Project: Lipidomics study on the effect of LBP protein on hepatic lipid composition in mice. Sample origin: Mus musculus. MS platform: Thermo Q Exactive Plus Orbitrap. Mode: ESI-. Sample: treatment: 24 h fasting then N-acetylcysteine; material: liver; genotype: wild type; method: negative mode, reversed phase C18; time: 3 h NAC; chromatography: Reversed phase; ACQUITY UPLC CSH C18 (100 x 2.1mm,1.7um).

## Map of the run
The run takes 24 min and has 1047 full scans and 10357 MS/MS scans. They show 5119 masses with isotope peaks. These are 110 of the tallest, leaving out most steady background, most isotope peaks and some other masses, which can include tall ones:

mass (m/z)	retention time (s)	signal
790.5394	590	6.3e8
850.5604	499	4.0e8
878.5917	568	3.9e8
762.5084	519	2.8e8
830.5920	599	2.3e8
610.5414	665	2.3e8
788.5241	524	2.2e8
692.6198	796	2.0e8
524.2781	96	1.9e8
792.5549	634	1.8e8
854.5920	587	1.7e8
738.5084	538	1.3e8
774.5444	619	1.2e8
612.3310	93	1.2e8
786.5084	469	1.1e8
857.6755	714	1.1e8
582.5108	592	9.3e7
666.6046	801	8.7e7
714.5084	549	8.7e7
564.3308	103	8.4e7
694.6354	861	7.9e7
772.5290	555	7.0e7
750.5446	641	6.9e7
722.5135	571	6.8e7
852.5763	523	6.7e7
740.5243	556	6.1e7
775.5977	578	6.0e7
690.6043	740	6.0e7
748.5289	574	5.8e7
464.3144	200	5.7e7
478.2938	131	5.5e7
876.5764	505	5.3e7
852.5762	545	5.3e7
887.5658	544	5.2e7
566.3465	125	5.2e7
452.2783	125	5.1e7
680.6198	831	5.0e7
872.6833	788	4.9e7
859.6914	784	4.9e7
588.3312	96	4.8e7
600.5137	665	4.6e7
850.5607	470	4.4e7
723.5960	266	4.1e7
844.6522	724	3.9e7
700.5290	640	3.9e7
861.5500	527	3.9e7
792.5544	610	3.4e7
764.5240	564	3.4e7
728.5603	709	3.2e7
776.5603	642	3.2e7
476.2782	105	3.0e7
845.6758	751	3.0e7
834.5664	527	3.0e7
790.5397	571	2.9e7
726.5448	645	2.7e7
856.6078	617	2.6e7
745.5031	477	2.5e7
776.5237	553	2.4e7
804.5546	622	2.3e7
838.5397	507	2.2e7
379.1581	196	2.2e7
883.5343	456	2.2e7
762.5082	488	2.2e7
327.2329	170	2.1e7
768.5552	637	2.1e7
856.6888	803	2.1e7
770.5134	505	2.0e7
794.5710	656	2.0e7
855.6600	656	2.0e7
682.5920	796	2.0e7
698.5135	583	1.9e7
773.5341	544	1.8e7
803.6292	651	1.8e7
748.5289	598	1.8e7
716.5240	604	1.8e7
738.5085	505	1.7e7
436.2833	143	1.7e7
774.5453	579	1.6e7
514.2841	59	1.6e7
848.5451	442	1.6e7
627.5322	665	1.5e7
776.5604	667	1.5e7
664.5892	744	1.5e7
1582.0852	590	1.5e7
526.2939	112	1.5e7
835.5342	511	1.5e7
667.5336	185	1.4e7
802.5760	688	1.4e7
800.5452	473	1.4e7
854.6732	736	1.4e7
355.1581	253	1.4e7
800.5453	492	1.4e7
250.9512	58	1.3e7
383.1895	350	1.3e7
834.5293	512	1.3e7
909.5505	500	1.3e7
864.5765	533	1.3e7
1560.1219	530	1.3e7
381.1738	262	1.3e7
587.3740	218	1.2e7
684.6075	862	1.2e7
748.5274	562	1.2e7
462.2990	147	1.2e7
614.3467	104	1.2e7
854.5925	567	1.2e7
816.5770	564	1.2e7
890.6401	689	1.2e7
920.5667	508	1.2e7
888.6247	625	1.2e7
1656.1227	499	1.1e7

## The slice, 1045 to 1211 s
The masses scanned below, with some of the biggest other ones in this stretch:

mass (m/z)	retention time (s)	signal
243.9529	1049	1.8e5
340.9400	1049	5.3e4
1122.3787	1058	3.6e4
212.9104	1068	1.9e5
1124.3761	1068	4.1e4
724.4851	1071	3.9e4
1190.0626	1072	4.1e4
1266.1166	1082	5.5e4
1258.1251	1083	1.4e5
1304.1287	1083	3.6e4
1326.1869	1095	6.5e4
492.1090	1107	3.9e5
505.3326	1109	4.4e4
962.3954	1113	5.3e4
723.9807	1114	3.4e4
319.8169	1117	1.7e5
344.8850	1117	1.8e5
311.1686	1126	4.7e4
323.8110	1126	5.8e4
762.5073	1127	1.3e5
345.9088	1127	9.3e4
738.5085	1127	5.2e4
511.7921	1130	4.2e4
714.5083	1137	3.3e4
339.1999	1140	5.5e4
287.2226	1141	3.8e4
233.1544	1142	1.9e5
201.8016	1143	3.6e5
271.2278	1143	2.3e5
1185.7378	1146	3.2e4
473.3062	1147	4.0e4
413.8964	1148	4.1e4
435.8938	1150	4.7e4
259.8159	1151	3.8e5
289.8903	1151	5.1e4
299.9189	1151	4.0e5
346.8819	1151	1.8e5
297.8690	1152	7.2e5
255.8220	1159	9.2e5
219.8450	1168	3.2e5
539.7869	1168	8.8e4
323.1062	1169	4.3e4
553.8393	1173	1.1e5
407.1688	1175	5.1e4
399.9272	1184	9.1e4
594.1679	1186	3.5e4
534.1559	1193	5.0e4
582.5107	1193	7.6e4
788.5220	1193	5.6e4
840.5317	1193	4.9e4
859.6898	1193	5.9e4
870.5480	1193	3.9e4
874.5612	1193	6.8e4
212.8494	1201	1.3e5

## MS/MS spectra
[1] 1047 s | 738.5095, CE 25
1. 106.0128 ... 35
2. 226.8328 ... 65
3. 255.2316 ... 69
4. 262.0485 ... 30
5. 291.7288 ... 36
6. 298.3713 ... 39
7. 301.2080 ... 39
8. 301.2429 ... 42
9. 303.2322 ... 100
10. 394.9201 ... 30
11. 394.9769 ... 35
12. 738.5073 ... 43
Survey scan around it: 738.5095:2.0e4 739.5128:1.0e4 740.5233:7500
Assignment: The ion is C41H73NO8P-. A better scan would help confirm this.

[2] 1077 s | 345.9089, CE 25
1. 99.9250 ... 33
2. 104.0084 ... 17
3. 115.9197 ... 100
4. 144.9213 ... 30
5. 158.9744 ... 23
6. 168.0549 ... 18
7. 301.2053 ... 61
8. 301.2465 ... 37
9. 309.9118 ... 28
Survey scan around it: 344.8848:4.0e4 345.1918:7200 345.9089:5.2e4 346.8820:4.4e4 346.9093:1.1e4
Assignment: Likely inorganic or metal-containing ion. (p = 0.80)

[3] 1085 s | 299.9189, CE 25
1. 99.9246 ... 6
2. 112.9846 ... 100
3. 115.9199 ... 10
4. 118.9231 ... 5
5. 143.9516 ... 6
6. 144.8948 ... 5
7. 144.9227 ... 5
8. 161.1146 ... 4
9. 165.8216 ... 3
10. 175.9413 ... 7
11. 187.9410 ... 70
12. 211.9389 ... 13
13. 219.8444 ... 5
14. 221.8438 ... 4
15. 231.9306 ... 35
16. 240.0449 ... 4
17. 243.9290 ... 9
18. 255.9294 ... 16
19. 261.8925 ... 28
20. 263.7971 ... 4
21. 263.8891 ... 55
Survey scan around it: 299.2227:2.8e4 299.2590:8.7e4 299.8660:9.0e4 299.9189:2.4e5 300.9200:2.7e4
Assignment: Likely inorganic or metal-containing ion. (p = 0.80)

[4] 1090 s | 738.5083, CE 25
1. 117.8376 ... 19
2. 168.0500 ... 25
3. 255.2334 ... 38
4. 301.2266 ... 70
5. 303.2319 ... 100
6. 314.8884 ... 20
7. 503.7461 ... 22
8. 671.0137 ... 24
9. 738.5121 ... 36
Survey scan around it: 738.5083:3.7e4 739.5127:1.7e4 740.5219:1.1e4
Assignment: Likely formula C41H74NO8P ([M-H]-, ion C41H73NO8P-). (p = 0.95). Class: Glycerophospholipids.
Peaks: 738.5121: C41H73NO8P- (precursor); 303.2319: C20H31O2-; 255.2334: C16H31O2-

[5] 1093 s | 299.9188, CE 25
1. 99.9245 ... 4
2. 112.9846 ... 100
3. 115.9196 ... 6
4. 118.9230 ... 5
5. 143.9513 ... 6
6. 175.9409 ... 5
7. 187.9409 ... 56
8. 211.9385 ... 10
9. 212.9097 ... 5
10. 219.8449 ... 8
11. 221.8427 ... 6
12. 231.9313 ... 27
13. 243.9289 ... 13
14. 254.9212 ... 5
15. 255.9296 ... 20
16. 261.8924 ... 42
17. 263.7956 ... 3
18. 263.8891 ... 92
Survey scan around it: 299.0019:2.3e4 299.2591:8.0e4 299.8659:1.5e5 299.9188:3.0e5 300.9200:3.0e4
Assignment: Likely inorganic or metal-containing ion. (p = 0.80)

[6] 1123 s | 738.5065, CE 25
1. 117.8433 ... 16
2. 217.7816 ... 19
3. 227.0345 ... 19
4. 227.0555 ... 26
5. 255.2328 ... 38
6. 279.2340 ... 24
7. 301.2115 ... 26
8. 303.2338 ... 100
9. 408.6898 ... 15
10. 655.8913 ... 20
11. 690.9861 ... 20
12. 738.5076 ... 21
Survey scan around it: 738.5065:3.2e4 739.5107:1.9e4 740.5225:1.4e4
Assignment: Best ion formula, uncertain: C41H73NO8P-.

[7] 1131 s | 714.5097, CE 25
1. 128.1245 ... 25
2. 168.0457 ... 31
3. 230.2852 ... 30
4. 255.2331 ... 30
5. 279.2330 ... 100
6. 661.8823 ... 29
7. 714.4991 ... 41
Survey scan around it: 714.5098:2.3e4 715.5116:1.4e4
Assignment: Likely formula C39H74NO8P ([M-H]-, ion C39H73NO8P-). (p = 0.95).
Peaks: 714.4991: C39H73NO8P- (precursor); 279.2330: C18H31O2-; 255.2331: C16H31O2-; 168.0457: C11H6NO-

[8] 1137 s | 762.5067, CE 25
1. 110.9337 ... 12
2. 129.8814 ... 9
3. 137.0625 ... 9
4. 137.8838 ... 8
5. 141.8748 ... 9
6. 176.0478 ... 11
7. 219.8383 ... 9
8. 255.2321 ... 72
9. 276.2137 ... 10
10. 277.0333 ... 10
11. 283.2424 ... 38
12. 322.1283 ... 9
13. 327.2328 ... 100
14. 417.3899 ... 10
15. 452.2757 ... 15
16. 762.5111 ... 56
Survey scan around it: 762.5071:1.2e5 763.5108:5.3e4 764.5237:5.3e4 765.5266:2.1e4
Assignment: Likely the lipid PE 38:6 (C43H74NO8P, [M-H]-). (p = 0.84).
Peaks: 762.5111: C43H73NO8P- (precursor); 327.2328: C22H31O2-; 283.2424: C21H31-; 255.2321: C16H31O2-; 176.0478: C6H11NO3P-

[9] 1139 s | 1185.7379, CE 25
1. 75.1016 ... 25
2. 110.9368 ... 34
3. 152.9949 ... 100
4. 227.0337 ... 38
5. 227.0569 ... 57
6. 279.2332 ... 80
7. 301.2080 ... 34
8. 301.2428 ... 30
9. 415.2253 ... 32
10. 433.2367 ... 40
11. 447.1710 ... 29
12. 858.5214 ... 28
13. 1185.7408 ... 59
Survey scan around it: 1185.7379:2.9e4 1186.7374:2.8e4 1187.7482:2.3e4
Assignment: Best ion formula, uncertain: C63H111O16P2-. A better scan would help confirm this. (p = 0.70).
Peaks: 1185.7408: C63H111O16P2- (precursor); 433.2367: C21H38O7P-; 415.2253: C21H36O6P-; 279.2332: C18H31O2-; 227.0569: C10H11O6-; 152.9949: C3H6O5P-
Possible structures for C63H112O16P2 [M-H]- (probability): CCCCCC=CCC=CCCCCCCCC(=O)OCC(O)COP(=O)(O)OCC(O)COP(=O)(O)OCC(COC(=O)CCCCCCCC=CCC=CCCCCC)OC(=O)CCCCCCCC=CCC=CCCCCC (0.18); 1,2,2'-trilinoleoyl-,1'-monolysocardiolipin, CCCCCC=CCC=CCCCCCCCC(=O)OCC(COP(=O)(O)OCC(O)COP(=O)(O)OCC(CO)OC(=O)CCCCCCCC=CCC=CCCCCC)OC(=O)CCCCCCCC=CCC=CCCCCC (0.04); other (0.78)

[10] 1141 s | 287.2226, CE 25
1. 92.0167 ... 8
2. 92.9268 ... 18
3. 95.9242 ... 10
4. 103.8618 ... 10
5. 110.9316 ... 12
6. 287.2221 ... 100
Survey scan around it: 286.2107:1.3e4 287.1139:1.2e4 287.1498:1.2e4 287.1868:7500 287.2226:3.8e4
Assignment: Best ion formula, uncertain: C16H31O4-. Another ion of the same compound would help confirm this.

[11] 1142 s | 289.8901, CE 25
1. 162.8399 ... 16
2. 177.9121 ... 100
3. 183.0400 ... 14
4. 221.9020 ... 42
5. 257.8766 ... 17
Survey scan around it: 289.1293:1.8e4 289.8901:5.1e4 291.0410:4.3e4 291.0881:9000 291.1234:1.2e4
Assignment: Likely inorganic or metal-containing ion. (p = 0.65)

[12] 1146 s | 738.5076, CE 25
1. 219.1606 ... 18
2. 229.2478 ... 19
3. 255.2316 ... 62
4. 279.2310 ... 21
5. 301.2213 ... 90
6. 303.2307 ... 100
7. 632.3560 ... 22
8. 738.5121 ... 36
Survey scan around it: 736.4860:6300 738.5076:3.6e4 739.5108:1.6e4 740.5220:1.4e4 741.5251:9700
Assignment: The ion is C41H73NO8P-. A better scan would help confirm this.

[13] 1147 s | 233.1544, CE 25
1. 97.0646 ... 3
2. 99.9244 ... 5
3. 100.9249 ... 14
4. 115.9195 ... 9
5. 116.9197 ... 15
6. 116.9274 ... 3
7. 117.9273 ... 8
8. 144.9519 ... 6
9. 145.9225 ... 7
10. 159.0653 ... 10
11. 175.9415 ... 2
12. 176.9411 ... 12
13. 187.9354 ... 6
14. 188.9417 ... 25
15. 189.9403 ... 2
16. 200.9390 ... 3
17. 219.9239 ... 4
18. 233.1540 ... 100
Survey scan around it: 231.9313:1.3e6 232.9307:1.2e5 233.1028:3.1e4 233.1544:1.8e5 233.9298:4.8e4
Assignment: Likely inorganic or metal-containing ion. (p = 0.80) The spectrum may be mixed.

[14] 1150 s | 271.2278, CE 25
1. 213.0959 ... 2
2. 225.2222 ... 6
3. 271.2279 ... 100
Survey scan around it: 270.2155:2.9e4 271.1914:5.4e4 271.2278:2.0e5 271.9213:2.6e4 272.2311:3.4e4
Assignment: The ion is C16H31O3-. A better scan would help confirm this. (p = 0.95).
Peaks: 271.2279: C16H31O3- (precursor); 225.2222: C15H29O- (CH2O2 lost)

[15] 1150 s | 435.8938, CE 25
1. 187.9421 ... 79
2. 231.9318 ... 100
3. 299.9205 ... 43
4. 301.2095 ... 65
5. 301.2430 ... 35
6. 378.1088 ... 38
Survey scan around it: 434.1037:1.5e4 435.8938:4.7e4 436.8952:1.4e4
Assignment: Likely inorganic or metal-containing ion. (p = 0.80)

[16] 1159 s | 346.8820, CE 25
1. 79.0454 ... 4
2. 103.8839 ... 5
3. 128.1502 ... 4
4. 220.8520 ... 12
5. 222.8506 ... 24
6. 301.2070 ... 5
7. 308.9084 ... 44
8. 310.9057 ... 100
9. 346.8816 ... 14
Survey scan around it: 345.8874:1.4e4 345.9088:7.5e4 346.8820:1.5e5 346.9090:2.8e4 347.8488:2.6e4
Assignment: Likely inorganic or metal-containing ion. (p = 0.80)

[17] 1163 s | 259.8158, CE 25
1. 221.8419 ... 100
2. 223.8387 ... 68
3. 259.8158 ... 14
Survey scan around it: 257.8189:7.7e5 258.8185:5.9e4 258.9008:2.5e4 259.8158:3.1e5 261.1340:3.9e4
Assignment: Likely inorganic or metal-containing ion. (p = 0.80)

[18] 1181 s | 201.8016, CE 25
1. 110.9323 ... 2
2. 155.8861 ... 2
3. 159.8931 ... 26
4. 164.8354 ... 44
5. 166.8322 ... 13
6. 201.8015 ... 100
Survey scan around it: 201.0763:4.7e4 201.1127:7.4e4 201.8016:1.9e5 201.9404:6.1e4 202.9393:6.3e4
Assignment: Likely inorganic or metal-containing ion. (p = 0.80)

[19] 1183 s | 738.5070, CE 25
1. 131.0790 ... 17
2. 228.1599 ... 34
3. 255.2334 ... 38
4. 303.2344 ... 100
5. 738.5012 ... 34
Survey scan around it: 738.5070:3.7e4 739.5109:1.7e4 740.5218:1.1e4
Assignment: Best ion formula, uncertain: C41H73NO8P-.

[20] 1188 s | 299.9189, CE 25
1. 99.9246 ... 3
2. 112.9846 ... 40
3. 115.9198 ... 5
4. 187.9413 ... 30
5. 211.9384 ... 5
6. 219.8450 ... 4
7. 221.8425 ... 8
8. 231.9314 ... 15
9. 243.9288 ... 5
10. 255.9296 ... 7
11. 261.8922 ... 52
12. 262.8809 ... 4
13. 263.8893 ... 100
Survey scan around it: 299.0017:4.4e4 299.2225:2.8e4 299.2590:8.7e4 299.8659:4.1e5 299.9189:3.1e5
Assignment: Likely inorganic or metal-containing ion. (p = 0.80) The spectrum may be mixed.

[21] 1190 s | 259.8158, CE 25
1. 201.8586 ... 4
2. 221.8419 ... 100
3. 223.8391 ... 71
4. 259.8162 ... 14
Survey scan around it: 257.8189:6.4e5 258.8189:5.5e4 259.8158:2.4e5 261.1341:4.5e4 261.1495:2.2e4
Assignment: Likely inorganic or metal-containing ion. (p = 0.80)

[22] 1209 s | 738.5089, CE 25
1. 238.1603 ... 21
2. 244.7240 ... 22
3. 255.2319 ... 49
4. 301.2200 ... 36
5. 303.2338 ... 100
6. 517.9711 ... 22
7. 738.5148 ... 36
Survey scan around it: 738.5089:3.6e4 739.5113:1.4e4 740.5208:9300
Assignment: Likely formula C41H74NO8P ([M-H]-, ion C41H73NO8P-). (p = 0.96). Class: Glycerophospholipids.
Peaks: 738.5148: C41H73NO8P- (precursor); 255.2319: C16H31O2-; 238.1603: C17H20N-

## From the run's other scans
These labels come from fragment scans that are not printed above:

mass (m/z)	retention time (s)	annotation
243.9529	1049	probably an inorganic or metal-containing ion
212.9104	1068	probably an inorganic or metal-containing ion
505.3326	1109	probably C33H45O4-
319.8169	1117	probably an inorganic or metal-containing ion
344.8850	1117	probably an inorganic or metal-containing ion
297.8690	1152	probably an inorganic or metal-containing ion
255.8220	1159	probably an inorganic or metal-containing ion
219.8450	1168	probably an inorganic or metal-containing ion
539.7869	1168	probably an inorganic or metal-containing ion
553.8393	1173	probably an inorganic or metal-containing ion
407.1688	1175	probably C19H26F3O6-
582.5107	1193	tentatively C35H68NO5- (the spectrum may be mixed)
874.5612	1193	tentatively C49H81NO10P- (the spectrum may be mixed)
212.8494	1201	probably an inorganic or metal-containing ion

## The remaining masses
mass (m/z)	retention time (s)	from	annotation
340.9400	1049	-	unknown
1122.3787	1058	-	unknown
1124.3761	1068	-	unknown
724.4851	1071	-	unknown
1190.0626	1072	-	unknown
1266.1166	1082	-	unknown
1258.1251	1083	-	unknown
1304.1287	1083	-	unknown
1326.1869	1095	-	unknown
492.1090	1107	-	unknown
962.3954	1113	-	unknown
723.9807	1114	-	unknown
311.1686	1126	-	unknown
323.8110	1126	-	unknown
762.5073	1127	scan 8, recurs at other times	likely PE 38:6, C43H74NO8P [M-H]- (perhaps background, or a peak's tail)
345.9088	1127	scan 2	probably an inorganic or metal-containing ion
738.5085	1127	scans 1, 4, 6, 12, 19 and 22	probably C41H74NO8P [M-H]-
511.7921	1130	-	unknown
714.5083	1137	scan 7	probably C39H74NO8P [M-H]-
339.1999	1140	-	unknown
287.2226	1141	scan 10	tentatively C16H31O4-
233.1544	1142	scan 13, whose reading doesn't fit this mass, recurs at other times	unknown (perhaps background, or a peak's tail)
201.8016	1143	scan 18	probably an inorganic or metal-containing ion
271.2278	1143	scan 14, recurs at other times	probably C16H31O3- (perhaps background, or a peak's tail)
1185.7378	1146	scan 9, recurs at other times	tentatively C63H111O16P2- (perhaps background, or a peak's tail)
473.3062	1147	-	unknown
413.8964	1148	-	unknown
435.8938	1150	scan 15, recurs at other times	probably an inorganic or metal-containing ion (perhaps background, or a peak's tail)
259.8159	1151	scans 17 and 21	probably an inorganic or metal-containing ion
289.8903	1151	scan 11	probably an inorganic or metal-containing ion
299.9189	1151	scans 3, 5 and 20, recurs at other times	probably an inorganic or metal-containing ion (perhaps background, or a peak's tail)
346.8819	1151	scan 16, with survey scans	probably an isotope peak of 344.8850
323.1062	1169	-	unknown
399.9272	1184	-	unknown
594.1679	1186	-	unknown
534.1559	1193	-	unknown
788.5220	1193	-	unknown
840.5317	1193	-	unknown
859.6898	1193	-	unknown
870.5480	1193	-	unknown